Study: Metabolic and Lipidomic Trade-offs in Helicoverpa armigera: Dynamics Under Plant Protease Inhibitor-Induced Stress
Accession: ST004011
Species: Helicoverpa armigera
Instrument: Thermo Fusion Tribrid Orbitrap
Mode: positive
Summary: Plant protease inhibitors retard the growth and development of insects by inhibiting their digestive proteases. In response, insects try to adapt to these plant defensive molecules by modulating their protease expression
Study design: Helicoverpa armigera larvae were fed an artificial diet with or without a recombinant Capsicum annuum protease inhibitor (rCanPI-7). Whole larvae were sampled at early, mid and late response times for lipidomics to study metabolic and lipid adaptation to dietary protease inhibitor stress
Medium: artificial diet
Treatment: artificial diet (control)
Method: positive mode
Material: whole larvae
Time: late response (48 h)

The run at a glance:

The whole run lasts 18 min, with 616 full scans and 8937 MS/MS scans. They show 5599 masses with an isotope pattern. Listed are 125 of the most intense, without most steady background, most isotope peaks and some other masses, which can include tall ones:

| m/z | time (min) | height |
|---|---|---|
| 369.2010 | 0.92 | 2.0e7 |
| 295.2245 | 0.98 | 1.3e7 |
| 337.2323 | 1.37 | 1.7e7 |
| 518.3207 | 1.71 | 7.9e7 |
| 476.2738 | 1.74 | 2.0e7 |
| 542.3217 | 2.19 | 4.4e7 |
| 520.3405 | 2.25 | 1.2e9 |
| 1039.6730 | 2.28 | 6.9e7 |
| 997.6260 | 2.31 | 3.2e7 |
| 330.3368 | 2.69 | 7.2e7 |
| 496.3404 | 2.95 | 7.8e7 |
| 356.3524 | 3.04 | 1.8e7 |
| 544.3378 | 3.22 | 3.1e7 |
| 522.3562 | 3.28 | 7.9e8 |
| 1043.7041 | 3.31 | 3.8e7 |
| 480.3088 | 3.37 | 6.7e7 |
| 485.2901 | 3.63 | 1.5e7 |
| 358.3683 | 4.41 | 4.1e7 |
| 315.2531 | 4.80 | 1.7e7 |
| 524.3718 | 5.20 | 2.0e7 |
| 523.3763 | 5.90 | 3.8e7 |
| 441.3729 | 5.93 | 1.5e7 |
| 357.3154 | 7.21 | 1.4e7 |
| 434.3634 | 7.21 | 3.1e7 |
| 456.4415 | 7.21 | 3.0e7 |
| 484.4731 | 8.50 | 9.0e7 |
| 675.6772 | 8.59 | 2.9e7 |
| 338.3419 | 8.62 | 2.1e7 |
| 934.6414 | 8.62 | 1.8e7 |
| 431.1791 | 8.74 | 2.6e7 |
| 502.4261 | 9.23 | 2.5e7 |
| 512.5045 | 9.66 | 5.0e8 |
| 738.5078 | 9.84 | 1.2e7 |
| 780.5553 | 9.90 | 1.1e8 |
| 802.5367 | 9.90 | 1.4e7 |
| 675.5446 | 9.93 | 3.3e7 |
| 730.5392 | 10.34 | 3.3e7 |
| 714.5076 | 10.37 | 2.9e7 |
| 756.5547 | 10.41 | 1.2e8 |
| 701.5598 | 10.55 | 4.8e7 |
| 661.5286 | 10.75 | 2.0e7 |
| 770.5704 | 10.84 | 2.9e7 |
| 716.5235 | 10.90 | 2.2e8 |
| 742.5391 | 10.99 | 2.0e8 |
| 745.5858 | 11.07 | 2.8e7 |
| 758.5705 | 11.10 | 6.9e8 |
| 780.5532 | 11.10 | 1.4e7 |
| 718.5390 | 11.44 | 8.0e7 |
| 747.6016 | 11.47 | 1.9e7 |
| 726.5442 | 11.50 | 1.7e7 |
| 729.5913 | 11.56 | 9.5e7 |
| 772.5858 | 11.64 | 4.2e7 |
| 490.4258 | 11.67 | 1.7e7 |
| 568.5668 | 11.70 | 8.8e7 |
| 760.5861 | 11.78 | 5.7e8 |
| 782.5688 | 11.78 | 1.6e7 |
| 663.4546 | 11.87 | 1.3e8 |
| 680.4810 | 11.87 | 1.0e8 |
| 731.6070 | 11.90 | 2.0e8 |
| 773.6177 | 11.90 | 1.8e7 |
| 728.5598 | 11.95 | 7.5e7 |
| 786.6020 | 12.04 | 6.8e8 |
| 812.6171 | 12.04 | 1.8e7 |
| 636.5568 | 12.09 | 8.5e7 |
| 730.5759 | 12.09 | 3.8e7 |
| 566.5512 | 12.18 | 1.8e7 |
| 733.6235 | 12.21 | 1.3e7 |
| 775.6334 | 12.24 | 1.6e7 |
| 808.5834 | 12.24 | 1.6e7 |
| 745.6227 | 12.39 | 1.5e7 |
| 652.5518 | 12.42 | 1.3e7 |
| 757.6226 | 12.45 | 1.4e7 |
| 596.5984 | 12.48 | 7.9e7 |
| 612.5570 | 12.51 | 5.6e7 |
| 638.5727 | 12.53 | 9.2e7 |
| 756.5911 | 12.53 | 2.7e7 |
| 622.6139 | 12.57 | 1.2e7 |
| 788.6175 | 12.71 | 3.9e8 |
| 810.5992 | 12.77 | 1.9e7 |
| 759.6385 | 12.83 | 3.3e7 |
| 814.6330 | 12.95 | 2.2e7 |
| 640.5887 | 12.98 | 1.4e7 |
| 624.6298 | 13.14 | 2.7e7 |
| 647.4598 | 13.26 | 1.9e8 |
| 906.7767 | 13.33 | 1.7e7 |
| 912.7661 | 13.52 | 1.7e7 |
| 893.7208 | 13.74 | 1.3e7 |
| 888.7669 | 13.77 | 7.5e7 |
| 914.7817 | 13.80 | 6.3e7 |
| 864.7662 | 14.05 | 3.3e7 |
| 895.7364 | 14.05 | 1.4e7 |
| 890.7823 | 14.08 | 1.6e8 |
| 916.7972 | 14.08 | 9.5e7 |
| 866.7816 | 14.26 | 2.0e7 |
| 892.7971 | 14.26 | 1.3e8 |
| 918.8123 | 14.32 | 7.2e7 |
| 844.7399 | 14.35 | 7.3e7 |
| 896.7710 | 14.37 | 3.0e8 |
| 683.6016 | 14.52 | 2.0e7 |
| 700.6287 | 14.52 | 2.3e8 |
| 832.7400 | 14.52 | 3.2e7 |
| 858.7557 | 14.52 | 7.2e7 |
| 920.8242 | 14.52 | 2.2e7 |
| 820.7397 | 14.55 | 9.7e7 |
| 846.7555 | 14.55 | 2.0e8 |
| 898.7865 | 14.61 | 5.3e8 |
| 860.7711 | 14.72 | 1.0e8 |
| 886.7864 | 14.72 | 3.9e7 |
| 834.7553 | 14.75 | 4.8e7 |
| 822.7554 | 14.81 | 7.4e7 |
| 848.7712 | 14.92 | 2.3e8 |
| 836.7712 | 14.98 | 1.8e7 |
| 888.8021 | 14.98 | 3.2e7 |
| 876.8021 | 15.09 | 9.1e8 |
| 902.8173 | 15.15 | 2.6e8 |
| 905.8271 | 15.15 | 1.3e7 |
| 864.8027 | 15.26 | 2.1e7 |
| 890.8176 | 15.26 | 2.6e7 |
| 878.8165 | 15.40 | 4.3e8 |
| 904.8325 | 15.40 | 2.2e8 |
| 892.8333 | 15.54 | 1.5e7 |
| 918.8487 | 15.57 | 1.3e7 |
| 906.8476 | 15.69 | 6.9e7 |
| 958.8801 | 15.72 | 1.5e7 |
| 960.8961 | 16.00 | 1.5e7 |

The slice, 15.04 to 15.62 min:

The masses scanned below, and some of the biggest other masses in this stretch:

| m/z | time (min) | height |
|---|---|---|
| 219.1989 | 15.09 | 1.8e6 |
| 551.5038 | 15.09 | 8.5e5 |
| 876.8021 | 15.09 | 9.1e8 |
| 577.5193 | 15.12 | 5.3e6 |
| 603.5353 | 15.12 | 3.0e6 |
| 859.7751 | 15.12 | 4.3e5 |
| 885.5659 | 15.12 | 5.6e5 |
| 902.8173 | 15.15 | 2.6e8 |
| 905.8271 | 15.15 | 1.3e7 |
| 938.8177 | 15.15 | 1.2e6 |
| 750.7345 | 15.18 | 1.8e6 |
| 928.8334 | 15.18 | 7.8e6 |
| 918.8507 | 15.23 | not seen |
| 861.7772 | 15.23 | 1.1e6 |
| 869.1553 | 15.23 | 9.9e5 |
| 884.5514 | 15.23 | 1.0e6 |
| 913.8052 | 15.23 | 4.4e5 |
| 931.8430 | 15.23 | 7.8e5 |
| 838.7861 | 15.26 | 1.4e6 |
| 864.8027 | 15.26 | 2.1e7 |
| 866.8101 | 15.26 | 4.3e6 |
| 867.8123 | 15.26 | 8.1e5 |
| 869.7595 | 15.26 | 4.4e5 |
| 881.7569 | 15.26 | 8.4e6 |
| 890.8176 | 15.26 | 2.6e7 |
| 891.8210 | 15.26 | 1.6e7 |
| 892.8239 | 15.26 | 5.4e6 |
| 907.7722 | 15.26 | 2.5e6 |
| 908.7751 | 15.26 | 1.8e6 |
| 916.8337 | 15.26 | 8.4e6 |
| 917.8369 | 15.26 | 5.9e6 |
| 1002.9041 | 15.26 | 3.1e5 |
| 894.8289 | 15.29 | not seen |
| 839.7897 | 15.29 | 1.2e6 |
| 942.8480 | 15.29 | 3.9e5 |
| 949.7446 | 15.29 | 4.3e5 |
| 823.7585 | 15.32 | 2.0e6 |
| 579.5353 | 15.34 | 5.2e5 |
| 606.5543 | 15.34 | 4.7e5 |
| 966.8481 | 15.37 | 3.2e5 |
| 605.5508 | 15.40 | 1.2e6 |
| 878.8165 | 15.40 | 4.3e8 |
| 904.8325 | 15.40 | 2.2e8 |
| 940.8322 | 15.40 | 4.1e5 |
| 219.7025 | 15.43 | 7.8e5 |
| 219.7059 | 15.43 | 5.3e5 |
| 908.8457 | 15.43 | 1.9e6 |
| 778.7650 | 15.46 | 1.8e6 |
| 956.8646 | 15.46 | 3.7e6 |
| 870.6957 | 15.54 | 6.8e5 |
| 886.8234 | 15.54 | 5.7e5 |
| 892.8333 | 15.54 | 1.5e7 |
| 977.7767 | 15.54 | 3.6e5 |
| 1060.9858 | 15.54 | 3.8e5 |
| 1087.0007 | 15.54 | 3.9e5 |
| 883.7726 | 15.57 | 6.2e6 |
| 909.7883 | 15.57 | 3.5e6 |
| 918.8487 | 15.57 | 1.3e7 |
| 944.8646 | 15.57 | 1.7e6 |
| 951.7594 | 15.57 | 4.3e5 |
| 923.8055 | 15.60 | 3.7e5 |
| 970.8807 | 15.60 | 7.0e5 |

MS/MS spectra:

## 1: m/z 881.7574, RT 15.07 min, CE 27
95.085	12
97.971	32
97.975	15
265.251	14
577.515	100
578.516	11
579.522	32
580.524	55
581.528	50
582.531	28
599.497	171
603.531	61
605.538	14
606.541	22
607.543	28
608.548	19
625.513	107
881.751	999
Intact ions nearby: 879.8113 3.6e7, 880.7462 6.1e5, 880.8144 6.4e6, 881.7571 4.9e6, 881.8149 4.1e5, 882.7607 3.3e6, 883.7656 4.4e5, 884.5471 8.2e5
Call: C55H102NaO6+; most likely C55H102O6 as [M+Na]+. No structure assigned. Estimated probability 0.91. Likely class: Glycerolipids. A better scan would help confirm this.
Assigned peaks: 95.085 C7H11+; 265.251 C18H33O+; 581.528 C40H69O2+; 599.497 C37H68NaO4+; 608.548 C40H73NaO2+•; 625.513 C39H70NaO4+; 881.751 C55H102NaO6+ precursor

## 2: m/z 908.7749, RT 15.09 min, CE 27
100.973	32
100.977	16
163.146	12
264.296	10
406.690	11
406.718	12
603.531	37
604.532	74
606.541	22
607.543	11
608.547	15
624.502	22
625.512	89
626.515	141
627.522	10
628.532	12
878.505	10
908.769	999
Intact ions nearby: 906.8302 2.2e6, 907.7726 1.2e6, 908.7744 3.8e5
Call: Ion formula probably C57H104NaO6+. The selected precursor is its M+1 isotope peak.

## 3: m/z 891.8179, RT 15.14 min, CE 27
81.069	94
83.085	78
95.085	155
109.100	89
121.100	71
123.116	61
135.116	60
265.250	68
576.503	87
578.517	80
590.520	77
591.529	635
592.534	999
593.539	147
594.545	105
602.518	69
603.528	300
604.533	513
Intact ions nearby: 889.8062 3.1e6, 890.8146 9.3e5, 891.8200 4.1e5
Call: Ion formula C56H108NO6+; adduct and structure open. The selected precursor is its M+1 isotope peak.

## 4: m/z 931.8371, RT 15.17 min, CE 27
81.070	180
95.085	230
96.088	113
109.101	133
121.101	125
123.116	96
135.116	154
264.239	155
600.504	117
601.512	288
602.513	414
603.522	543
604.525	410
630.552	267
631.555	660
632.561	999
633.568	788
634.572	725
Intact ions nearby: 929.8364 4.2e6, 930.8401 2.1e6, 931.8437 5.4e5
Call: Ion formula probably C59H111O7+. Another ion of the same compound would help confirm this.

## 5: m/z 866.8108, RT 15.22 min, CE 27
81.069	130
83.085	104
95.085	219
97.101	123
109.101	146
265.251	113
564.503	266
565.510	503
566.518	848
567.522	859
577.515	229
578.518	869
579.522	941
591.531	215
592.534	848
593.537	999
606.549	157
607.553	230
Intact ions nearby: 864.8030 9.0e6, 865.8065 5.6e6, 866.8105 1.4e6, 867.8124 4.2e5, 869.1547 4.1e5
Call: Fragments with one fitting formula: 109.101 C8H13+, 97.101 C7H13+, 95.085 C7H11+, 83.085 C6H11+, 81.069 C6H9+. No formula scored well. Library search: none.

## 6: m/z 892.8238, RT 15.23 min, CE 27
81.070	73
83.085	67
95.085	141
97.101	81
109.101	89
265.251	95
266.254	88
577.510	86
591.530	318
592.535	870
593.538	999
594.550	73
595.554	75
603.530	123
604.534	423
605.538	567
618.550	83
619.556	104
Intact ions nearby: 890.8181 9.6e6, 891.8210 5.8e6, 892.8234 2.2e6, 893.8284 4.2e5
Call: Ion formula C56H108NO6+; adduct and structure open. The selected precursor is its M+2 isotope peak.

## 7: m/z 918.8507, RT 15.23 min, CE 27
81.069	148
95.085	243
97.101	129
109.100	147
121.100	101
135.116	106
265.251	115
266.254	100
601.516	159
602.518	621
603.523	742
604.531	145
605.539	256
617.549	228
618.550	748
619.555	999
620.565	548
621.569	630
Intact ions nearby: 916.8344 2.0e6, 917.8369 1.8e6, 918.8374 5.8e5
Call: Ion formula C58H112NO6+; adduct and structure open.

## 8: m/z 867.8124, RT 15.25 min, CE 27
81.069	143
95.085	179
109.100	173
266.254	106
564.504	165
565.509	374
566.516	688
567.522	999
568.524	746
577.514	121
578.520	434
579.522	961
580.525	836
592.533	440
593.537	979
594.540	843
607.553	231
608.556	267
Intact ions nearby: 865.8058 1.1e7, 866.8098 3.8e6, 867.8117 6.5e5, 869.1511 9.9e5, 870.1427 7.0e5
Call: Fragments with one fitting formula: 109.100 C8H13+, 95.085 C7H11+, 81.069 C6H9+. No formula scored well. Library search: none.

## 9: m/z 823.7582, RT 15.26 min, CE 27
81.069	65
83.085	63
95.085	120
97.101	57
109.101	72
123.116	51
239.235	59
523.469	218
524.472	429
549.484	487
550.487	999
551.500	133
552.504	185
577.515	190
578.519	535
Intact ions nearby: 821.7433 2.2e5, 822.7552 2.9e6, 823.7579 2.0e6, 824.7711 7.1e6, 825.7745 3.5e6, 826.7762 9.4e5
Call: Ion formula probably C51H100NO6+. The selected precursor is its M+1 isotope peak.

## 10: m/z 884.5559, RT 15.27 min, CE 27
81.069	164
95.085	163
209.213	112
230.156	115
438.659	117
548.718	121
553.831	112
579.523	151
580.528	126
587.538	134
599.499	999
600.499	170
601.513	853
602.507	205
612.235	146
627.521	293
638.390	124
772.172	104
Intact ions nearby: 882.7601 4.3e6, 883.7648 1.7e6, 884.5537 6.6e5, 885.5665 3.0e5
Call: Fragments with one fitting formula: 95.085 C7H11+, 81.069 C6H9+. No formula scored well. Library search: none.

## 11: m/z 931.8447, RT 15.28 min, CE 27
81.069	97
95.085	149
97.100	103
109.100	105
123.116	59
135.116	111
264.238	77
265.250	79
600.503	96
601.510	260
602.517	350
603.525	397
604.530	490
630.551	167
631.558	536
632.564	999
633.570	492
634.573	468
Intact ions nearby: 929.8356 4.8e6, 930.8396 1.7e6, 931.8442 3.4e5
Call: Ion formula C58H111N2O6+; adduct and structure open. Another ion of the same compound would help confirm this. Estimated probability 0.98.
Assigned peaks: 81.069 C6H9+; 95.085 C7H11+; 97.100 C7H13+; 109.100 C8H13+; 123.116 C9H15+; 135.116 C10H15+; 265.250 C18H33O+; 601.510 C34H69N2O6+; 603.525 C34H71N2O6+; 631.558 C36H75N2O6+; 634.573 C40H76NO4+

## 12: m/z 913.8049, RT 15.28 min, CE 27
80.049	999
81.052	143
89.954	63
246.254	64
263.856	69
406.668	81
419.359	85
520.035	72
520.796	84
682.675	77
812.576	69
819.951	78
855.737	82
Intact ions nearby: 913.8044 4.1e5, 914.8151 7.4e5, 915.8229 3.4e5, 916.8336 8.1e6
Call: Ion formula probably C58H106NO6+. The selected precursor is its M+1 isotope peak. Estimated probability 0.82.

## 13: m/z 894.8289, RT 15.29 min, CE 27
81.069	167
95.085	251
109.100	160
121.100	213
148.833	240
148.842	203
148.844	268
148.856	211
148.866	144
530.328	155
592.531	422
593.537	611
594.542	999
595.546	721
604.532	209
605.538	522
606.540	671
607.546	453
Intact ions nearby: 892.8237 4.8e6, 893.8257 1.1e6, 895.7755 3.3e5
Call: Fragments with one fitting formula: 121.100 C9H13+, 109.100 C8H13+, 95.085 C7H11+, 81.069 C6H9+. No formula scored well. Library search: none.

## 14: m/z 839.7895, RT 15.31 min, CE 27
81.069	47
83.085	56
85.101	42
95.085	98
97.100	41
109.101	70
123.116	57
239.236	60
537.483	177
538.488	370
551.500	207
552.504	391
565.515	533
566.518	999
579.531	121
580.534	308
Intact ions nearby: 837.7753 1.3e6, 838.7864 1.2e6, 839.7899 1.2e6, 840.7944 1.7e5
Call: Ion formula C52H104NO6+; adduct and structure open. The selected precursor is its M+1 isotope peak.

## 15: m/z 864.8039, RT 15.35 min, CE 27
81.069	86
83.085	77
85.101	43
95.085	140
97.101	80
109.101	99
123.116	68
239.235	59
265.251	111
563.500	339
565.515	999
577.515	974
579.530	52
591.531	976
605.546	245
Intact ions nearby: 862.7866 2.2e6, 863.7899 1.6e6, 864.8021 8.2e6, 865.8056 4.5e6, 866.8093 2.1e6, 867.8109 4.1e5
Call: Level 3: TG 51:1 | C54H102O6 | [M+NH4]+.
Assigned peaks: 81.069 C6H9+; 83.085 C6H11+; 85.101 C6H13+; 95.085 C7H11+; 97.101 C7H13+; 109.101 C8H13+; 123.116 C9H15+; 239.235 C16H31O+; 265.251 C18H33O+; 563.500 C36H67O4+; 565.515 C36H69O4+; 577.515 C37H69O4+; 579.530 C37H71O4+; 591.531 C38H71O4+; 605.546 C39H73O4+

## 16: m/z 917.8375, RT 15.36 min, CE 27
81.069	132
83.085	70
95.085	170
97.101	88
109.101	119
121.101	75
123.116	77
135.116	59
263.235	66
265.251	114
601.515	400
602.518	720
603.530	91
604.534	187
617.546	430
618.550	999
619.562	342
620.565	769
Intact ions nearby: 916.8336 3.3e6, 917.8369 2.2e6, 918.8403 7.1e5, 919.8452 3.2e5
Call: Ion formula C58H110NO6+; adduct and structure open. The selected precursor is its M+1 isotope peak.

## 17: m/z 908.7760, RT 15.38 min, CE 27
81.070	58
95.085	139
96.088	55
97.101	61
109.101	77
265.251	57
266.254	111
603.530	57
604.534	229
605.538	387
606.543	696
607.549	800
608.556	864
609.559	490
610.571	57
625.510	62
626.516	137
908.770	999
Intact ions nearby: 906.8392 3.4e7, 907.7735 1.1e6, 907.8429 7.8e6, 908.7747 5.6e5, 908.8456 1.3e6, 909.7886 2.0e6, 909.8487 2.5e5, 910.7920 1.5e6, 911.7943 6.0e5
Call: Ion formula probably C57H104NaO6+. The selected precursor is its M+1 isotope peak. The spectrum may be mixed.

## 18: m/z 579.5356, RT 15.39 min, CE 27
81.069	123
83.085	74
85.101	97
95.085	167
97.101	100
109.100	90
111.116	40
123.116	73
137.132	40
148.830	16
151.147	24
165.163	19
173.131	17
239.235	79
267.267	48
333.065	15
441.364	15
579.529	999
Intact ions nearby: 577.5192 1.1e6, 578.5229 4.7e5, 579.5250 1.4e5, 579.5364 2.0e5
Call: Ion formula C37H71O4+; adduct and structure open. Estimated probability 0.99. Likely class: Glycerolipids.
Assigned peaks: 81.069 C6H9+; 83.085 C6H11+; 85.101 C6H13+; 95.085 C7H11+; 97.101 C7H13+; 109.100 C8H13+; 111.116 C8H15+; 123.116 C9H15+; 137.132 C10H17+; 151.147 C11H19+; 165.163 C12H21+; 173.131 C13H17+; 239.235 C16H31O+; 267.267 C18H35O+; 579.529 C37H71O4+ precursor

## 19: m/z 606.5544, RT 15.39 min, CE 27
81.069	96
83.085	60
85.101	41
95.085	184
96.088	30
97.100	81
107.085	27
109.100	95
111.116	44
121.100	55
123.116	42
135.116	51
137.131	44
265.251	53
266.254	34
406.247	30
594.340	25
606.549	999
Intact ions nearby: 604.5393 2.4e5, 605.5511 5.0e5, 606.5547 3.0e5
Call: Ion formula probably C39H73O4+.

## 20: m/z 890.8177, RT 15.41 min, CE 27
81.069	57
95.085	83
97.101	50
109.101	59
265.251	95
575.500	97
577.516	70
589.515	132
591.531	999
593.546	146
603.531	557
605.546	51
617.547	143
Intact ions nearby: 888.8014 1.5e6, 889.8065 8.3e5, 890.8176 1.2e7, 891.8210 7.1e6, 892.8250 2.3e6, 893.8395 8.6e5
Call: triacylglycerol; TG 53:2; C56H104O6; [M+NH4]+. Only the total of carbons and double bonds is known.
Assigned peaks: 81.069 C6H9+; 95.085 C7H11+; 97.101 C7H13+; 109.101 C8H13+; 265.251 C18H33O+; 575.500 C37H67O4+; 577.516 C37H69O4+; 589.515 C38H69O4+; 591.531 C38H71O4+; 593.546 C38H73O4+; 603.531 C39H71O4+; 605.546 C39H73O4+; 617.547 C40H73O4+

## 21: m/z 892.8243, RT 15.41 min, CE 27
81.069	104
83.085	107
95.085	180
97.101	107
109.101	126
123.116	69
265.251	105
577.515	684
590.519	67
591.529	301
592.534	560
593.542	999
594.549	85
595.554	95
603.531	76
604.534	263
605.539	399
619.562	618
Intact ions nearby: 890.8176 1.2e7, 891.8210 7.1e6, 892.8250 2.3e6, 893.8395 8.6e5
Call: Ion formula C56H108NO6+; adduct and structure open. Estimated probability 0.94. Likely class: Glycerolipids. The selected precursor is its M+2 isotope peak.

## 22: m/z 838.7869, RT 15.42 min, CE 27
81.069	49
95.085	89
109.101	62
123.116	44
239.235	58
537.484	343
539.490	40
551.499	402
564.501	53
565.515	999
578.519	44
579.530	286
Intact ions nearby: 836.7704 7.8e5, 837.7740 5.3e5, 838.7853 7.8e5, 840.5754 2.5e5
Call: triacylglycerol; TG 49:0; C52H100O6; [M+NH4]+. Only the total of carbons and double bonds is known.
Assigned peaks: 81.069 C6H9+; 95.085 C7H11+; 109.101 C8H13+; 123.116 C9H15+; 239.235 C16H31O+; 537.484 C34H65O4+; 551.499 C35H67O4+; 565.515 C36H69O4+; 579.530 C37H71O4+

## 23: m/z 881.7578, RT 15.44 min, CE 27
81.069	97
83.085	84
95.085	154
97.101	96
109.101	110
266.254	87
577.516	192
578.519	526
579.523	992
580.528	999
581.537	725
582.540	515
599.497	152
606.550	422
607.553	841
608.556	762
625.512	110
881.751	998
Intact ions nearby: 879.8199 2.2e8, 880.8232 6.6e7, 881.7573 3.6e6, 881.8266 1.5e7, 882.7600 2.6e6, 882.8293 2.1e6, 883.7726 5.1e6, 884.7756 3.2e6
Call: Ion formula C55H102NaO6+; adduct and structure open. A better scan would help confirm this. The spectrum may be mixed.

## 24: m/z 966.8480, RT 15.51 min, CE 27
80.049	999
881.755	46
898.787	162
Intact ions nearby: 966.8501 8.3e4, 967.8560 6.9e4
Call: Ion formula C60H113NNaO6+; adduct and structure open. Another ion of the same compound would help confirm this. Estimated probability 0.96.
Assigned peaks: 80.049 C5H6N+

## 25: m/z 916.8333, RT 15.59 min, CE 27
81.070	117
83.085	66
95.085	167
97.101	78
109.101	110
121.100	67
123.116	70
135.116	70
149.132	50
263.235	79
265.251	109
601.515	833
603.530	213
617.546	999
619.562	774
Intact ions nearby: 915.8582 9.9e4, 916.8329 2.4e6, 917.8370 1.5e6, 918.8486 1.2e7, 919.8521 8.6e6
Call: Lipid: TG 55:3 (C58H106O6, [M+NH4]+).
Assigned peaks: 81.070 C6H9+; 83.085 C6H11+; 95.085 C7H11+; 97.101 C7H13+; 109.101 C8H13+; 121.100 C9H13+; 123.116 C9H15+; 135.116 C10H15+; 149.132 C11H17+; 263.235 C18H31O+; 265.251 C18H33O+; 601.515 C39H69O4+; 603.530 C39H71O4+; 617.546 C40H73O4+; 619.562 C40H75O4+

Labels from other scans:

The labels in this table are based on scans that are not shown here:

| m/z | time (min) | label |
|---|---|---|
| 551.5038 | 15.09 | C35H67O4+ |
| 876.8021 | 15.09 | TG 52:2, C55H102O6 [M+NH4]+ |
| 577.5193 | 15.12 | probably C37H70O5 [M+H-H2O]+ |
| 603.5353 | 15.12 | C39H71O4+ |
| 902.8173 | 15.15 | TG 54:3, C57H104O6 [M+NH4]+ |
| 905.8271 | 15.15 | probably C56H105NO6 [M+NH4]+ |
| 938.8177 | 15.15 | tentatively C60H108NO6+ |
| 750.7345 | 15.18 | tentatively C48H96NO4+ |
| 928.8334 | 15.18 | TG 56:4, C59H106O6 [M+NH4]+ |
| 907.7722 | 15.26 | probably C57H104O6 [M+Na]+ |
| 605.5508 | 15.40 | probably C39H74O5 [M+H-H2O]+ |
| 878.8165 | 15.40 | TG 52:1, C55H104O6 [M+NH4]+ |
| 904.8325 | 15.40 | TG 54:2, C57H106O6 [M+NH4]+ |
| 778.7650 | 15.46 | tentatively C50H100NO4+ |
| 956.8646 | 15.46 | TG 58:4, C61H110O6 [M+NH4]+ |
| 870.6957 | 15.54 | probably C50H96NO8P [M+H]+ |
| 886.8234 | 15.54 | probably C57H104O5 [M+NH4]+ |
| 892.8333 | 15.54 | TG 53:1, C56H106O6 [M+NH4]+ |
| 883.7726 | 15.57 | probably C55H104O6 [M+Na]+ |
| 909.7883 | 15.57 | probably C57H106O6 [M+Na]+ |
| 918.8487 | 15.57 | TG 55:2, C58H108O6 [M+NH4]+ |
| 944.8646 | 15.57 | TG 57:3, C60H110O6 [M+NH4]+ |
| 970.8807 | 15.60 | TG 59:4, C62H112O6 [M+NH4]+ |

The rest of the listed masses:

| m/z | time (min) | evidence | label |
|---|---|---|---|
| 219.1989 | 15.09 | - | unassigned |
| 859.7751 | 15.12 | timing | probably [M+H]+ of the molecule that gives 876.8021 (TG 52:2) |
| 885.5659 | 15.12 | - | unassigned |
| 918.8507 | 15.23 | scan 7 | probably C58H112NO6+ (not in the survey scan, so doubtful) |
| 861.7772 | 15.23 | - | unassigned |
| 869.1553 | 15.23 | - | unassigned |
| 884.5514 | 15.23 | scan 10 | unassigned |
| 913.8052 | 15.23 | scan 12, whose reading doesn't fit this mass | unassigned |
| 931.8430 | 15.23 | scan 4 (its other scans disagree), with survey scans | probably an isotope peak of 928.8334, and not the ion that its scan alone suggests |
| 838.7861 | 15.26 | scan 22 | TG 49:0, C52H100O6 [M+NH4]+ |
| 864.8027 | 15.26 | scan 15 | TG 51:1, C54H102O6 [M+NH4]+ |
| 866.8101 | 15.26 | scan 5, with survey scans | probably an isotope peak of 864.8027 |
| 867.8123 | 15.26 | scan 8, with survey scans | probably an isotope peak of 864.8027 |
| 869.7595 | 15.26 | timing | probably [M+Na]+ of the molecule that gives 864.8027 (TG 51:1) |
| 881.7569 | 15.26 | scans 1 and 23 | probably C55H102O6 [M+Na]+ |
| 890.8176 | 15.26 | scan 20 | TG 53:2, C56H104O6 [M+NH4]+ |
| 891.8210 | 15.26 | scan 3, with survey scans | probably an isotope peak of 890.8176 |
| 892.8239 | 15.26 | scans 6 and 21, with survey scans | probably an isotope peak of 890.8176 |
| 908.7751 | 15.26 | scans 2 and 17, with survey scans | probably an isotope peak of 907.7722 |
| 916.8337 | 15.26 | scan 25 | TG 55:3, C58H106O6 [M+NH4]+ |
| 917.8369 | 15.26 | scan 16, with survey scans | probably an isotope peak of 916.8337 |
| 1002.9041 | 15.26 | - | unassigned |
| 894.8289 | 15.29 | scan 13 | unassigned |
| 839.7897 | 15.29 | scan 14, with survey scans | probably an isotope peak of 838.7861 |
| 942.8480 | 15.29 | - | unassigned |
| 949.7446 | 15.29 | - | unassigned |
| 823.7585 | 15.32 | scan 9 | perhaps an isotope peak of C51H100NO6+ |
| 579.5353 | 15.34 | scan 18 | C37H71O4+ |
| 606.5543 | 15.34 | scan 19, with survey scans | probably an isotope peak of 605.5508 |
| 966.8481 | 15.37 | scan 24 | probably C60H113NNaO6+ |
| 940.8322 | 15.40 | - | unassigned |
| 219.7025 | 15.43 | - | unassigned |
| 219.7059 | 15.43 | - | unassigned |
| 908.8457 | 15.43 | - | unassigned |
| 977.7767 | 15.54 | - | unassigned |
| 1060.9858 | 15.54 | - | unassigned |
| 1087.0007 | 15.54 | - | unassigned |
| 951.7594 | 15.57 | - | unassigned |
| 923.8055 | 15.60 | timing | probably [M+Na]+ of the molecule that gives 918.8487 (TG 55:2) |

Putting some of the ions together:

- At 15.09 min, 2 masses probably come from one molecule, TG 52:2 (C55H102O6): 876.8021 [M+NH4]+ and 859.7751 [M+H]+.
- At 15.26 min, 2 masses probably come from one molecule, TG 51:1 (C54H102O6): 864.8027 [M+NH4]+ and 869.7595 [M+Na]+.
- At 15.57 min, 2 masses probably come from one molecule, TG 55:2 (C58H108O6): 918.8487 [M+NH4]+ and 923.8055 [M+Na]+.